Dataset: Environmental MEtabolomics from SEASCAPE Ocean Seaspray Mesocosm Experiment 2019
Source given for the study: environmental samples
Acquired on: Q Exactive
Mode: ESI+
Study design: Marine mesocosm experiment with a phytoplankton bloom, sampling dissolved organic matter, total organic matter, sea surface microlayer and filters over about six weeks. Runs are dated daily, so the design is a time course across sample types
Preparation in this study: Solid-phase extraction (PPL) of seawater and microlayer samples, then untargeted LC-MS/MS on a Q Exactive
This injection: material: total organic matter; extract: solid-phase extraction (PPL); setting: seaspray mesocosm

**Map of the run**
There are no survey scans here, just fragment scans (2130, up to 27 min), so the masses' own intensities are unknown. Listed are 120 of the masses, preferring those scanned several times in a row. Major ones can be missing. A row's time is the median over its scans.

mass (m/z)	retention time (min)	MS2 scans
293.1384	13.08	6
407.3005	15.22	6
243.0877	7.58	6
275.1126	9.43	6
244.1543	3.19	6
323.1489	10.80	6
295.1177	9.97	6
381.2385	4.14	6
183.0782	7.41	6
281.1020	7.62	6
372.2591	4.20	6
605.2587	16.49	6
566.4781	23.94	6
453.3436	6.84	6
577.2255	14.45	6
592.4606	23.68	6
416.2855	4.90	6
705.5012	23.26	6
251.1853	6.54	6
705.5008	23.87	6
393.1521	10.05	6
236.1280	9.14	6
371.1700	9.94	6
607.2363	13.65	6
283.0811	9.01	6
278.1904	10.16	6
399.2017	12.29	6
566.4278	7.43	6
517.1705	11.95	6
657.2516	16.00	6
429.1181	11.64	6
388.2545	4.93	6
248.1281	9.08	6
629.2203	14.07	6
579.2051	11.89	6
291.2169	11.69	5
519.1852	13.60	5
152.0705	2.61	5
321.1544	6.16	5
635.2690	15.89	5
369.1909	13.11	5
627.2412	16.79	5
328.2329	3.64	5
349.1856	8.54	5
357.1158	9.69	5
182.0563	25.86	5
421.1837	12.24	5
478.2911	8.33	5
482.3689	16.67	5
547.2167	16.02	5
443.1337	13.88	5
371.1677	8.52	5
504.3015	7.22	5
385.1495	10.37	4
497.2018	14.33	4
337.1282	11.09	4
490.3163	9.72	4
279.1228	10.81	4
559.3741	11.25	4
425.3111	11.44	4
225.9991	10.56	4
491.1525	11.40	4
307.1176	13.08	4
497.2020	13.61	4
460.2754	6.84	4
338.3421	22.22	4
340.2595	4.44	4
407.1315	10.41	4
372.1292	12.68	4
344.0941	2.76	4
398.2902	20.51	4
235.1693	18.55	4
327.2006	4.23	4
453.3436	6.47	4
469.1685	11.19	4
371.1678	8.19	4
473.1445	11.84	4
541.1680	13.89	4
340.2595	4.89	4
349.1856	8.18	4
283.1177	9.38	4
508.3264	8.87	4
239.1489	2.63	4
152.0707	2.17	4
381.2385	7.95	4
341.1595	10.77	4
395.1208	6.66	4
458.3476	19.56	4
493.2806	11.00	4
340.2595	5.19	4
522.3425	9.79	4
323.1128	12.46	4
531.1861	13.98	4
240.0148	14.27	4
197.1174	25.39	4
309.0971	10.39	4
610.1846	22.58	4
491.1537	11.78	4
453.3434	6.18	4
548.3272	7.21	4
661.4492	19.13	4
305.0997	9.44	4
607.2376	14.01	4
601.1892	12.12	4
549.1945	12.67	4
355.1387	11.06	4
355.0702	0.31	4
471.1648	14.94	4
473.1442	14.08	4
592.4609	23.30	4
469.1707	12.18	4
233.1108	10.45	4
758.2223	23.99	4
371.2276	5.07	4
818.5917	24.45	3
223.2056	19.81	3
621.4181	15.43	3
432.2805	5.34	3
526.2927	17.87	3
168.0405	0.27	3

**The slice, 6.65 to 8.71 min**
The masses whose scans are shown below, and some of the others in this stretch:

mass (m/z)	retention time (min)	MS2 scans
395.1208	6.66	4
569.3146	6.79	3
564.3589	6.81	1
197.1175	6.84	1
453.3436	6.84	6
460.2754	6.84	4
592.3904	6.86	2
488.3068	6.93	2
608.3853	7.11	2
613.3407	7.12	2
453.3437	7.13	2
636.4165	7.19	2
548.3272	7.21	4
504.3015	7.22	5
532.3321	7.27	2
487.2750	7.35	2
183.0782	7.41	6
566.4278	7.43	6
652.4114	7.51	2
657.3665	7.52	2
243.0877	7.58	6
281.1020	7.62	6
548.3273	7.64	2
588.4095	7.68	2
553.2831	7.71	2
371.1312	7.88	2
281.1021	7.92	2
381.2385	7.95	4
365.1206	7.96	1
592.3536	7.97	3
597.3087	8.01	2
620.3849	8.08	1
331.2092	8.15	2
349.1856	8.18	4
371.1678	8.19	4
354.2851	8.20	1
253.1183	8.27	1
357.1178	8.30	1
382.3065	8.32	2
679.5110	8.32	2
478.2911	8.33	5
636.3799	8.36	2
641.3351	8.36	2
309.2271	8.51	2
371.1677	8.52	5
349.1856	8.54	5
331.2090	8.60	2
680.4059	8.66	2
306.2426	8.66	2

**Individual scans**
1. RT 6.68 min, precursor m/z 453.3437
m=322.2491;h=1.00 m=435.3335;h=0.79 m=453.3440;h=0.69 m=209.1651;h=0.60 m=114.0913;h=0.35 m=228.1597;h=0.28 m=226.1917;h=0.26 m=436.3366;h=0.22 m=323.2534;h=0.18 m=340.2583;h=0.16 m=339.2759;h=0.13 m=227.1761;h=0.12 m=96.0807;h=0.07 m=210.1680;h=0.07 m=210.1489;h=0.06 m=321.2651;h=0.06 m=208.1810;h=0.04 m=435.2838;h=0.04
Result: Ion formula C24H45N4O4+; adduct and structure open.
Peaks:
  m/z 453.3440 precursor
  m/z 435.3335 C24H43N4O3+ (loss of H2O)
  m/z 340.2583 C18H34N3O3+ (loss of C6H11NO)
  m/z 339.2759 C18H35N4O2+ (loss of C6H10O2)
  m/z 322.2491 C18H32N3O2+ (loss of C6H13NO2)
  m/z 321.2651 C18H33N4O+ (loss of C6H12O3)
  m/z 228.1597 C12H22NO3+
  m/z 227.1761 C12H23N2O2+
  m/z 226.1917 C12H24N3O+
  m/z 210.1489 C12H20NO2+
  m/z 209.1651 C12H21N2O+
  m/z 208.1810 C12H22N3+
  m/z 114.0913 C6H12NO+
  m/z 96.0807 C6H10N+

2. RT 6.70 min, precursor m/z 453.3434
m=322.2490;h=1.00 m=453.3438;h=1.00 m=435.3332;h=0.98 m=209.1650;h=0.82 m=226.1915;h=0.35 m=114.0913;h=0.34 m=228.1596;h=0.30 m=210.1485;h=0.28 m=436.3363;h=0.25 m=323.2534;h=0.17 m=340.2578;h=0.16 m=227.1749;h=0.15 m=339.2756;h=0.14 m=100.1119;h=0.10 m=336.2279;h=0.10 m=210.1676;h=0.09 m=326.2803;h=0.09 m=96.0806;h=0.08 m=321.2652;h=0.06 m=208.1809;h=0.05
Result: Ion formula C24H45N4O4+; adduct and structure open.
Peaks:
  m/z 453.3438 precursor
  m/z 435.3332 C24H43N4O3+ (loss of H2O)
  m/z 339.2756 C18H35N4O2+ (loss of C6H10O2)
  m/z 336.2279 C18H30N3O3+ (loss of C6H15NO)
  m/z 326.2803 C18H36N3O2+ (loss of C6H9NO2)
  m/z 322.2490 C18H32N3O2+ (loss of C6H13NO2)
  m/z 321.2652 C18H33N4O+ (loss of C6H12O3)
  m/z 228.1596 C12H22NO3+
  m/z 227.1749 C12H23N2O2+
  m/z 226.1915 C12H24N3O+
  m/z 210.1485 C12H20NO2+
  m/z 209.1650 C12H21N2O+
  m/z 208.1809 C12H22N3+
  m/z 114.0913 C6H12NO+
  m/z 100.1119 C6H14N+
  m/z 96.0806 C6H10N+

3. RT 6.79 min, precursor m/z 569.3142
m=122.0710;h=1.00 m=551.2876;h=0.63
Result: Best structure, with high confidence: dodecaethylene glycol, OCCOCCOCCOCCOCCOCCOCCOCCOCCOCCOCCOCCO (C24H50O13, [M+Na]+). Class: Organooxygen compounds. This ion alone may not settle the call.

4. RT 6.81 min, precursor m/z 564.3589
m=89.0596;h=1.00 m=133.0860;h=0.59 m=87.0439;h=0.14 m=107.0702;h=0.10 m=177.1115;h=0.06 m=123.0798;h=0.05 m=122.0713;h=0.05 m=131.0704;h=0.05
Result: Comes out with scan 3, and the two masses fit one molecule, C24H50O13, as [M+Na]+ there and [M+NH4]+ here. Best structure, with high confidence: dodecaethylene glycol, OCCOCCOCCOCCOCCOCCOCCOCCOCCOCCOCCOCCO (C24H50O13, [M+NH4]+).
Peaks:
  m/z 177.1115 C8H17O4+
  m/z 133.0860 C6H13O3+
  m/z 131.0704 C6H11O3+
  m/z 123.0798 C8H11O+
  m/z 107.0702 C4H11O3+
  m/z 89.0596 C4H9O2+
  m/z 87.0439 C4H7O2+
Candidates for C24H50O13 [M+NH4]+, with the chance of each:
  dodecaethylene glycol, OCCOCCOCCOCCOCCOCCOCCOCCOCCOCCOCCOCCO 0.96
  none of these 0.04

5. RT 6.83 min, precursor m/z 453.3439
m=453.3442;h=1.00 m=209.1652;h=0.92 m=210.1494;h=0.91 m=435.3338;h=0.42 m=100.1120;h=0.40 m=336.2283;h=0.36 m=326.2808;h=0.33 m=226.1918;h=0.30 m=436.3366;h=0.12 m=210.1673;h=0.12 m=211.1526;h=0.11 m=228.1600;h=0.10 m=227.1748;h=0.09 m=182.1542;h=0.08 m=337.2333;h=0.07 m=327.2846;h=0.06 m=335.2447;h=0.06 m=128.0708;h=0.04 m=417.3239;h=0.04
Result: Ion formula C24H45N4O4+; adduct and structure open.
Peaks:
  m/z 453.3442 precursor
  m/z 435.3338 C24H43N4O3+ (loss of H2O)
  m/z 336.2283 C18H30N3O3+ (loss of C6H15NO)
  m/z 335.2447 C18H31N4O2+ (loss of C6H14O2)
  m/z 326.2808 C18H36N3O2+ (loss of C6H9NO2)
  m/z 228.1600 C12H22NO3+
  m/z 227.1748 C12H23N2O2+
  m/z 226.1918 C12H24N3O+
  m/z 210.1494 C12H20NO2+
  m/z 209.1652 C12H21N2O+
  m/z 182.1542 C11H20NO+
  m/z 128.0708 C6H10NO2+
  m/z 100.1120 C6H14N+

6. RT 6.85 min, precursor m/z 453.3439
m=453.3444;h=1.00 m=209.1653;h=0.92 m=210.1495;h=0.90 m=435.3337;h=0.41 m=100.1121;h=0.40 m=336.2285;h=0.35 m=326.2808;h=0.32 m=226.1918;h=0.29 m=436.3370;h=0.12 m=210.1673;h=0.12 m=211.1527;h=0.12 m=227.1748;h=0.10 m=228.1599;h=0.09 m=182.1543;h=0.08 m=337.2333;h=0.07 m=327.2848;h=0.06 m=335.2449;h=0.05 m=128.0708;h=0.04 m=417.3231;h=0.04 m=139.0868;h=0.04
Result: Ion formula C24H45N4O4+; adduct and structure open.
Peaks:
  m/z 453.3444 precursor
  m/z 435.3337 C24H43N4O3+ (loss of H2O)
  m/z 417.3231 C24H41N4O2+ (loss of 2 H2O)
  m/z 336.2285 C18H30N3O3+ (loss of C6H15NO)
  m/z 335.2449 C18H31N4O2+ (loss of C6H14O2)
  m/z 326.2808 C18H36N3O2+ (loss of C6H9NO2)
  m/z 228.1599 C12H22NO3+
  m/z 227.1748 C12H23N2O2+
  m/z 226.1918 C12H24N3O+
  m/z 210.1495 C12H20NO2+
  m/z 209.1653 C12H21N2O+
  m/z 182.1543 C11H20NO+
  m/z 139.0868 C7H11N2O+
  m/z 128.0708 C6H10NO2+
  m/z 100.1121 C6H14N+

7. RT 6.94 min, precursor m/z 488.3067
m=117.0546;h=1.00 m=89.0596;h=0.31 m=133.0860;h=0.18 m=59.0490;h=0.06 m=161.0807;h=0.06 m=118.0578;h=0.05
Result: Likely formula C21H42O11 ([M+NH4]+, ion C21H46NO11+). Class: Carboxylic acids and derivatives.
Peaks:
  m/z 161.0807 C7H13O4+
  m/z 133.0860 C6H13O3+
  m/z 117.0546 C5H9O3+
  m/z 89.0596 C4H9O2+
  m/z 59.0490 C3H7O+
Candidates for C21H42O11 [M+NH4]+, with the chance of each:
  CCOCCOCCOCCOCCOCCOCCOCCOCCOCC(=O)OC 0.39
  CCOC(=O)CCOCCOCCOCCOCCOCCOCCOCCOCCO 0.25
  none of these 0.36

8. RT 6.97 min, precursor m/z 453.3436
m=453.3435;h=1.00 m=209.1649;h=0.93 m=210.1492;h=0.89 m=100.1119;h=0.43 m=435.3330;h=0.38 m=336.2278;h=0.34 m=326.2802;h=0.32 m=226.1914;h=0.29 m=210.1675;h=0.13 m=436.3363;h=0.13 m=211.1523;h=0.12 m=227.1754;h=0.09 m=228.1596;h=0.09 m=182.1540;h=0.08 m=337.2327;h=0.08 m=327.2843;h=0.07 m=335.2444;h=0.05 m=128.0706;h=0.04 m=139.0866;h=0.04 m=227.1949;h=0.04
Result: Ion formula C24H45N4O4+; adduct and structure open. Class: Lactams.
Peaks:
  m/z 453.3435 precursor
  m/z 435.3330 C24H43N4O3+ (loss of H2O)
  m/z 336.2278 C18H30N3O3+ (loss of C6H15NO)
  m/z 335.2444 C18H31N4O2+ (loss of C6H14O2)
  m/z 326.2802 C18H36N3O2+ (loss of C6H9NO2)
  m/z 228.1596 C12H22NO3+
  m/z 227.1754 C12H23N2O2+
  m/z 226.1914 C12H24N3O+
  m/z 210.1492 C12H20NO2+
  m/z 209.1649 C12H21N2O+
  m/z 182.1540 C11H20NO+
  m/z 139.0866 C7H11N2O+
  m/z 128.0706 C6H10NO2+
  m/z 100.1119 C6H14N+

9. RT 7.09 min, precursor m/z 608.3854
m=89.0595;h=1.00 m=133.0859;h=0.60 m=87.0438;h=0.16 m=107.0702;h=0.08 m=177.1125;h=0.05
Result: Best structure, with high confidence: HO-PEG13-OH, OCCOCCOCCOCCOCCOCCOCCOCCOCCOCCOCCOCCOCCO (C26H54O14, [M+NH4]+).
Peaks:
  m/z 177.1125 C8H17O4+
  m/z 133.0859 C6H13O3+
  m/z 107.0702 C4H11O3+
  m/z 89.0595 C4H9O2+
  m/z 87.0438 C4H7O2+
Candidates for C26H54O14 [M+NH4]+, with the chance of each:
  HO-PEG13-OH, OCCOCCOCCOCCOCCOCCOCCOCCOCCOCCOCCOCCOCCO 0.97
  none of these 0.03

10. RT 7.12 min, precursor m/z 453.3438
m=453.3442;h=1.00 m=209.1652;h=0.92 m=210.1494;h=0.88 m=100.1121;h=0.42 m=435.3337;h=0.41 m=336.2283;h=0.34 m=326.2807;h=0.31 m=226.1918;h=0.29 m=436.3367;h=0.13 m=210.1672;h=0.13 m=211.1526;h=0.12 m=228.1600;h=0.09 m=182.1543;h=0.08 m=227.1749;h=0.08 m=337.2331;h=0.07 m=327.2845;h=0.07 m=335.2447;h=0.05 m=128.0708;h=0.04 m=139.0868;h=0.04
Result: Ion formula C24H45N4O4+; adduct and structure open.
Peaks:
  m/z 453.3442 precursor
  m/z 435.3337 C24H43N4O3+ (loss of H2O)
  m/z 336.2283 C18H30N3O3+ (loss of C6H15NO)
  m/z 335.2447 C18H31N4O2+ (loss of C6H14O2)
  m/z 326.2807 C18H36N3O2+ (loss of C6H9NO2)
  m/z 228.1600 C12H22NO3+
  m/z 227.1749 C12H23N2O2+
  m/z 226.1918 C12H24N3O+
  m/z 210.1494 C12H20NO2+
  m/z 209.1652 C12H21N2O+
  m/z 182.1543 C11H20NO+
  m/z 139.0868 C7H11N2O+
  m/z 128.0708 C6H10NO2+
  m/z 100.1121 C6H14N+

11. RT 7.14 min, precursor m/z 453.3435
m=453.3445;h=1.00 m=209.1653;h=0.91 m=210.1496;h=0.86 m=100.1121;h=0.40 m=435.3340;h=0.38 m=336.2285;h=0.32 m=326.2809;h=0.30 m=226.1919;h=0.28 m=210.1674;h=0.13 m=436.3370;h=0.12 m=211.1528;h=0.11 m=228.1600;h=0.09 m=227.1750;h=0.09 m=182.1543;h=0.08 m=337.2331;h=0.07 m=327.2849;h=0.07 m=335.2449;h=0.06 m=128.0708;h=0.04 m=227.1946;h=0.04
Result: Ion formula C24H45N4O4+; adduct and structure open. Class: Lactams.
Peaks:
  m/z 453.3445 precursor
  m/z 435.3340 C24H43N4O3+ (loss of H2O)
  m/z 336.2285 C18H30N3O3+ (loss of C6H15NO)
  m/z 335.2449 C18H31N4O2+ (loss of C6H14O2)
  m/z 326.2809 C18H36N3O2+ (loss of C6H9NO2)
  m/z 228.1600 C12H22NO3+
  m/z 227.1750 C12H23N2O2+
  m/z 226.1919 C12H24N3O+
  m/z 210.1496 C12H20NO2+
  m/z 209.1653 C12H21N2O+
  m/z 182.1543 C11H20NO+
  m/z 128.0708 C6H10NO2+
  m/z 100.1121 C6H14N+

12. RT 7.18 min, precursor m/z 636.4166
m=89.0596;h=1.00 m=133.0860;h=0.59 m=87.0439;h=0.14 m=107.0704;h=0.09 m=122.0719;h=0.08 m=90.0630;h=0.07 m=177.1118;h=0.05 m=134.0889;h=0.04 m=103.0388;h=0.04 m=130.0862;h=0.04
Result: Likely formula C28H58O14 ([M+NH4]+, ion C28H62NO14+). Class: Organooxygen compounds.
Peaks:
  m/z 177.1118 C8H17O4+
  m/z 133.0860 C6H13O3+
  m/z 107.0704 C4H11O3+
  m/z 103.0388 C4H7O3+
  m/z 89.0596 C4H9O2+
  m/z 87.0439 C4H7O2+
Candidates for C28H58O14 [M+NH4]+, with the chance of each:
  CCOCCOCCOCCOCCOCCOCCOCCOCCOCCOCCOCCOCCOCCO 0.19
  OCCOCCOCCOCCOCCOCCOCCCCOCCOCCOCCOCCOCCOCCO (in silico) 0.13
  none of these 0.68

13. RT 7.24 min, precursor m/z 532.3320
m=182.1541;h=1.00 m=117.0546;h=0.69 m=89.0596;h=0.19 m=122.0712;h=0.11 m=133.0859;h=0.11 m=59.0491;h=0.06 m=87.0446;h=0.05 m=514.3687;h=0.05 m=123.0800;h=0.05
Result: Ion formula C23H50NO12+; adduct and structure open.
Peaks:
  m/z 182.1541 C11H20NO+
  m/z 133.0859 C6H13O3+
  m/z 123.0800 C8H11O+
  m/z 117.0546 C5H9O3+
  m/z 89.0596 C4H9O2+
  m/z 87.0446 C4H7O2+
  m/z 59.0491 C3H7O+

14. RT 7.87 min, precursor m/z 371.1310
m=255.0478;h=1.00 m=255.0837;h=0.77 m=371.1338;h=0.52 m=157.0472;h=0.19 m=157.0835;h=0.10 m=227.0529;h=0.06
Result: Candidate ion formulas, none certain: C15H24NaO9+, score 0.78. The first would be C15H24O9 as [M+Na]+. If C15H24NaO9+: peaks explained: 255.0837 C10H16NaO6+, 255.0478 C9H12NaO7+, 227.0529 C8H12NaO6+, 157.0835 C6H14NaO3+, 157.0472 C5H10NaO4+.

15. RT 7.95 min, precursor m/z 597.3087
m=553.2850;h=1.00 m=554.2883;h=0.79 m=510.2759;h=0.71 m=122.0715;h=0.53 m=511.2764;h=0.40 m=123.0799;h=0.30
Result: Ion formula C25H50NaO14+; adduct and structure open. This ion alone may not settle the call.

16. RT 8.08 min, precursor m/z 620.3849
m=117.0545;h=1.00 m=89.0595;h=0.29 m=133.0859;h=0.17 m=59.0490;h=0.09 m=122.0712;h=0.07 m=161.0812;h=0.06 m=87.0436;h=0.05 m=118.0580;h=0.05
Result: Likely formula C27H54O14 ([M+NH4]+, ion C27H58NO14+). Class: Carboxylic acids and derivatives.
Peaks:
  m/z 161.0812 C7H13O4+
  m/z 133.0859 C6H13O3+
  m/z 117.0545 C5H9O3+
  m/z 89.0595 C4H9O2+
  m/z 87.0436 C4H7O2+
  m/z 59.0490 C3H7O+
Candidates for C27H54O14 [M+NH4]+, with the chance of each:
  CCOCCOCCOCCOCCOCCOCCOCCOCCOCCOCCOCCOCC(=O)OC 0.42
  none of these 0.58

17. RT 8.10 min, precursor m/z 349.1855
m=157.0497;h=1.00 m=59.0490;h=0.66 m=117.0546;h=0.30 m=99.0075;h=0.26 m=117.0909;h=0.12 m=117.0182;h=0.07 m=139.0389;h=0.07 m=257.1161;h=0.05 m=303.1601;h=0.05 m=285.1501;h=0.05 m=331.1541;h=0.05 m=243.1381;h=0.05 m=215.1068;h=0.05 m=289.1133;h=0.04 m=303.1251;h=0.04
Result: Likely formula C16H28O8 ([M+H]+, ion C16H29O8+).
Peaks:
  m/z 215.1068 C14H15O2+
  m/z 157.0497 C7H9O4+ (loss of C9H20O4)
  m/z 139.0389 C7H7O3+
  m/z 117.0909 C6H13O2+
  m/z 117.0546 C5H9O3+
  m/z 117.0182 C4H5O4+
  m/z 99.0075 C4H3O3+
  m/z 59.0490 C3H7O+

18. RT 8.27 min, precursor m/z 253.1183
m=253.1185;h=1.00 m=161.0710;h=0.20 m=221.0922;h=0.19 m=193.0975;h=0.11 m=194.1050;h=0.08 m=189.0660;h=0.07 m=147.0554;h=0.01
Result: Likely formula C12H16N2O4 ([M+H]+, ion C12H17N2O4+).
Peaks:
  m/z 253.1185 precursor
  m/z 221.0922 C11H13N2O3+ (loss of CH4O)
  m/z 194.1050 C10H14N2O2+•
  m/z 193.0975 C10H13N2O2+ (loss of C2H4O2)
  m/z 189.0660 C10H9N2O2+
  m/z 161.0710 C9H9N2O+ (loss of C3H8O3)
  m/z 147.0554 C8H7N2O+ (loss of C4H10O3)
Candidates for C12H16N2O4 [M+H]+, with the chance of each:
  COC(=O)Nc1cc(C)c(NC(=O)OC)cc1C (in silico) 0.11
  methyl 3-[5-(3-methoxy-3-oxopropyl)pyrazin-2-yl]propanoate, COC(=O)CCc1cnc(CCC(=O)OC)cn1 0.07
  COC(=O)CCc1cnc(CCC(=O)OC)nc1 0.03
  none of these 0.79

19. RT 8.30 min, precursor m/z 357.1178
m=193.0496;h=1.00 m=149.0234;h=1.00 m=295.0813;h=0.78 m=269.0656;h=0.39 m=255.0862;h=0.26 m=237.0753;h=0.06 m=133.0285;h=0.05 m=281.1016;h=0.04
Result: Likely formula C16H20O9 ([M+H]+, ion C16H21O9+).
Peaks:
  m/z 295.0813 C14H15O7+ (loss of C2H6O2)
  m/z 281.1016 C14H17O6+ (loss of C2H4O3)
  m/z 269.0656 C12H13O7+ (loss of C4H8O2)
  m/z 255.0862 C12H15O6+ (loss of C4H6O3)
  m/z 237.0753 C12H13O5+ (loss of C4H8O4)
  m/z 193.0496 C10H9O4+ (loss of C6H12O5)
  m/z 149.0234 C8H5O3+
  m/z 133.0285 C8H5O2+

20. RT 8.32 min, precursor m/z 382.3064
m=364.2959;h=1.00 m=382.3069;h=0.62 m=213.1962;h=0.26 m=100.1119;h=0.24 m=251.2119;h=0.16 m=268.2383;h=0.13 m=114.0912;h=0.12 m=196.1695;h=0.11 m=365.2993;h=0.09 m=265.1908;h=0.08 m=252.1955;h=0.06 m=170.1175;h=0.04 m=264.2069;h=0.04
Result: Likely formula C21H39N3O3 ([M+H]+, ion C21H40N3O3+). Class: Lactams.
Peaks:
  m/z 382.3069 precursor
  m/z 364.2959 C21H38N3O2+ (loss of H2O)
  m/z 268.2383 C15H30N3O+ (loss of C6H10O2)
  m/z 265.1908 C15H25N2O2+ (loss of C6H15NO)
  m/z 264.2069 C15H26N3O+ (loss of C6H14O2)
  m/z 252.1955 C15H26NO2+ (loss of C6H14N2O)
  m/z 251.2119 C15H27N2O+ (loss of C6H13NO2)
  m/z 213.1962 C12H25N2O+ (loss of C9H15NO2)
  m/z 196.1695 C12H22NO+ (loss of C9H18N2O2)
  m/z 170.1175 C9H16NO2+
  m/z 114.0912 C6H12NO+
  m/z 100.1119 C6H14N+
Candidates for C21H39N3O3 [M+H]+, with the chance of each:
  O=C1CCCCCCCC(=O)NCCCCCC(=O)NCCCCCCN1 (in silico) 0.21
  none of these 0.79

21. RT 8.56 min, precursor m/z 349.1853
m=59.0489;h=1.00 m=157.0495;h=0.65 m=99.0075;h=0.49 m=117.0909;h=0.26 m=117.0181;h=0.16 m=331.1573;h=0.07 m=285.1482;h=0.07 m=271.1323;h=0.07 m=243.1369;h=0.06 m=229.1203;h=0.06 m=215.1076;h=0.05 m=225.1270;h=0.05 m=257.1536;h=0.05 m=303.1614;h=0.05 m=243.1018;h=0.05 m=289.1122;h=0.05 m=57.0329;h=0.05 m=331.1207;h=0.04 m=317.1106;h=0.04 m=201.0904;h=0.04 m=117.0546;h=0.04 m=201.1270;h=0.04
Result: Likely formula C16H28O8 ([M+H]+, ion C16H29O8+).
Peaks:
  m/z 215.1076 C14H15O2+
  m/z 201.1270 C14H17O+
  m/z 201.0904 C13H13O2+
  m/z 157.0495 C7H9O4+ (loss of C9H20O4)
  m/z 117.0909 C6H13O2+
  m/z 117.0546 C5H9O3+
  m/z 117.0181 C4H5O4+
  m/z 99.0075 C4H3O3+
  m/z 59.0489 C3H7O+
  m/z 57.0329 C3H5O+

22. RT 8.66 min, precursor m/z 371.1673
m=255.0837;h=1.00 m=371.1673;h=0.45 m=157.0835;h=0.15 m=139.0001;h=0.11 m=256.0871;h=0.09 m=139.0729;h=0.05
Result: Elutes with scan 21, and the two masses fit one molecule, C16H28O8, as [M+H]+ there and [M+Na]+ here. So this ion is probably C16H28NaO8+.
Peaks:
  m/z 371.1673 precursor
  m/z 255.0837 C10H16NaO6+ (loss of C6H12O2)
  m/z 157.0835 C6H14NaO3+
  m/z 139.0729 C6H12NaO2+
  m/z 139.0001 C4H4NaO4+
Candidates for C16H28O8 [M+Na]+, with the chance of each:
  CCC(CO)(CO)COC(=O)C=CC(=O)OCC(CC)(CO)CO (in silico) 0.09
  bis(2,6-dihydroxyhexyl) but-2-enedioate, O=C(C=CC(=O)OCC(O)CCCCO)OCC(O)CCCCO 0.08
  bis(1,3-dimethoxy-2-methylpropan-2-yl) (Z)-but-2-enedioate, COCC(C)(COC)OC(=O)C=CC(=O)OC(C)(COC)COC 0.03
  none of these 0.80

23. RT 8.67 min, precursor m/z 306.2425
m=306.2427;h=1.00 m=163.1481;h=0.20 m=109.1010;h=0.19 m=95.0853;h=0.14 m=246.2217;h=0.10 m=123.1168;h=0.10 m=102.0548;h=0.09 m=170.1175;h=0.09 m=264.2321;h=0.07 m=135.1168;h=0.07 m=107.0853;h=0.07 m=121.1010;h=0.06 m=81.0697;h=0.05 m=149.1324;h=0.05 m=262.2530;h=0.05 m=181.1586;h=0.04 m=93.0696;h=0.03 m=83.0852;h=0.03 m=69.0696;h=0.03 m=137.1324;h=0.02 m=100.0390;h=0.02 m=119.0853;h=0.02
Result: Ion formula C19H32NO2+; adduct and structure open.
Peaks:
  m/z 306.2427 precursor
  m/z 264.2321 C17H30NO+ (loss of C2H2O)
  m/z 262.2530 C18H32N+ (loss of CO2)
  m/z 246.2217 C17H28N+ (loss of C2H4O2)
  m/z 181.1586 C12H21O+ (loss of C7H11NO)
  m/z 170.1175 C9H16NO2+ (loss of C10H16)
  m/z 163.1481 C12H19+ (loss of C7H13NO2)
  m/z 149.1324 C11H17+ (loss of C8H15NO2)
  m/z 137.1324 C10H17+ (loss of C9H15NO2)
  m/z 135.1168 C10H15+ (loss of C9H17NO2)
  m/z 123.1168 C9H15+ (loss of C10H17NO2)
  m/z 121.1010 C9H13+ (loss of C10H19NO2)
  m/z 119.0853 C9H11+ (loss of C10H21NO2)
  m/z 109.1010 C8H13+ (loss of C11H19NO2)
  m/z 107.0853 C8H11+ (loss of C11H21NO2)
  m/z 102.0548 C4H8NO2+
  m/z 100.0390 C4H6NO2+
  m/z 95.0853 C7H11+
  m/z 93.0696 C7H9+
  m/z 83.0852 C6H11+
  m/z 81.0697 C6H9+
  m/z 69.0696 C5H9+

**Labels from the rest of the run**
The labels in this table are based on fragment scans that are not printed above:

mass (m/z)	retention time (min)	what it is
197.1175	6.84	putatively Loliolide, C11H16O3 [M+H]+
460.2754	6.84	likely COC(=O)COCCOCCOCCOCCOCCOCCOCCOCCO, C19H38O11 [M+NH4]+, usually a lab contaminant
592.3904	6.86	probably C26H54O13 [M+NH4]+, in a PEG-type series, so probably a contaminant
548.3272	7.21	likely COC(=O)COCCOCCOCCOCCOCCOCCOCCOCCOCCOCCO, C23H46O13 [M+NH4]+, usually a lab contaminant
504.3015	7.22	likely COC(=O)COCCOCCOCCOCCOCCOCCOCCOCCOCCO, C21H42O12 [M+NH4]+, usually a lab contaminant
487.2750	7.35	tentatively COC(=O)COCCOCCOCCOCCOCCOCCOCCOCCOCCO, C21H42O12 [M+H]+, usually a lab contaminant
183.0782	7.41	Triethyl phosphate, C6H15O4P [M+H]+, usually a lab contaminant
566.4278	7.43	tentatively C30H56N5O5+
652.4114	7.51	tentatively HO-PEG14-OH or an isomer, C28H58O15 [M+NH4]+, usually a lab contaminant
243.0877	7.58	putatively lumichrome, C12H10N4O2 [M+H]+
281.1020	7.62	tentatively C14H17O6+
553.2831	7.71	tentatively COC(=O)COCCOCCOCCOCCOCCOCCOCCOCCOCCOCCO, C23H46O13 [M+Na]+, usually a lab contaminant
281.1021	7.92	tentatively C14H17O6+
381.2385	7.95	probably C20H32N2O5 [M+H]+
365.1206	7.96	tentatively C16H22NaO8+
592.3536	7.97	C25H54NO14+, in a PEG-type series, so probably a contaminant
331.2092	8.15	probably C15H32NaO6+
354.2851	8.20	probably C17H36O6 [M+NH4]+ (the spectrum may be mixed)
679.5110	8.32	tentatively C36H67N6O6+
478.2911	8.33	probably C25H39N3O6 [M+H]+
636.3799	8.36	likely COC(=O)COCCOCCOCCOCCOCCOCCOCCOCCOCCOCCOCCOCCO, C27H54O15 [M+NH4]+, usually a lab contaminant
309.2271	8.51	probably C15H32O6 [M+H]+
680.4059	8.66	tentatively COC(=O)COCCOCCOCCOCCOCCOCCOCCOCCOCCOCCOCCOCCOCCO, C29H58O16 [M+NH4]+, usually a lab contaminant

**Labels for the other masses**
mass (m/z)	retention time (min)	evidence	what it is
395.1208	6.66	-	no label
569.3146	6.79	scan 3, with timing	probably [M+Na]+ of the molecule that gives 564.3589 (dodecaethylene glycol), usually a lab contaminant
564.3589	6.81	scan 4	dodecaethylene glycol, C24H50O13 [M+NH4]+, usually a lab contaminant
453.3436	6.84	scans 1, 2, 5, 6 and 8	C24H45N4O4+
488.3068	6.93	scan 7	probably C21H42O11 [M+NH4]+, in a PEG-type series, so probably a contaminant
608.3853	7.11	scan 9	HO-PEG13-OH, C26H54O14 [M+NH4]+, usually a lab contaminant
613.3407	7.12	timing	probably [M+Na]+ of the molecule that gives 608.3853 (HO-PEG13-OH), usually a lab contaminant
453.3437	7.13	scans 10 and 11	C24H45N4O4+
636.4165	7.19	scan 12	probably C28H58O14 [M+NH4]+, in a PEG-type series, so probably a contaminant
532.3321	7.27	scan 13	C23H50NO12+, in a PEG-type series, so probably a contaminant
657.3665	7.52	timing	probably [M+Na]+ of the molecule that gives 652.4114 (tentatively HO-PEG14-OH or an isomer), usually a lab contaminant
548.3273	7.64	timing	probably [M+NH4]+ of the molecule that gives 553.2831 (tentatively COC(=O)COCCOCCOCCOCCOCCOCCOCCOCCOCCOCCO), usually a lab contaminant
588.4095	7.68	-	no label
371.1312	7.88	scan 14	no label
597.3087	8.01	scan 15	probably C25H50NaO14+
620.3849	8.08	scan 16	probably C27H54O14 [M+NH4]+, in a PEG-type series, so probably a contaminant
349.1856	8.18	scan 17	probably C16H28O8 [M+H]+
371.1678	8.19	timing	probably [M+Na]+ of the molecule that gives 349.1856 (C16H28O8)
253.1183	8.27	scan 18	probably C12H16N2O4 [M+H]+
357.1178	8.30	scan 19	probably C16H20O9 [M+H]+
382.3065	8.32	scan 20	probably C21H39N3O3 [M+H]+
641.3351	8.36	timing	probably [M+Na]+ of the molecule that gives 636.3799 (C27H54O15), usually a lab contaminant
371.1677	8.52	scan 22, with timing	probably [M+Na]+ of the molecule that gives 349.1856 (C16H28O8)
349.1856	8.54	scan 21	probably C16H28O8 [M+H]+
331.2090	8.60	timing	probably [M+Na]+ of the molecule that gives 309.2271 (C15H32O6)
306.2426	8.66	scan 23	C19H32NO2+

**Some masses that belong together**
- At 6.81 min, 2 masses probably come from one molecule, dodecaethylene glycol (C24H50O13), usually a lab contaminant: 564.3589 [M+NH4]+ and 569.3146 [M+Na]+.
- At 7.11 min, 2 masses probably come from one molecule, HO-PEG13-OH (C26H54O14), usually a lab contaminant: 608.3853 [M+NH4]+ and 613.3407 [M+Na]+.
- At 7.51 min, 2 masses probably come from one molecule, tentatively HO-PEG14-OH or an isomer (C28H58O15), usually a lab contaminant: 652.4114 [M+NH4]+ and 657.3665 [M+Na]+.
- At 7.71 min, 2 masses probably come from one molecule, tentatively COC(=O)COCCOCCOCCOCCOCCOCCOCCOCCOCCOCCO (C23H46O13), usually a lab contaminant: 553.2831 [M+Na]+ and 548.3273 [M+NH4]+.
- At 8.18 min, 2 masses probably come from one molecule, C16H28O8: 349.1856 [M+H]+ and 371.1678 [M+Na]+.
- At 8.36 min, 2 masses probably come from one molecule, likely COC(=O)COCCOCCOCCOCCOCCOCCOCCOCCOCCOCCOCCOCCO (C27H54O15), usually a lab contaminant: 636.3799 [M+NH4]+ and 641.3351 [M+Na]+.
- At 8.51 min, 2 masses probably come from one molecule, C15H32O6: 309.2271 [M+H]+ and 331.2090 [M+Na]+.
- At 8.54 min, 2 masses probably come from one molecule, C16H28O8: 349.1856 [M+H]+ and 371.1677 [M+Na]+.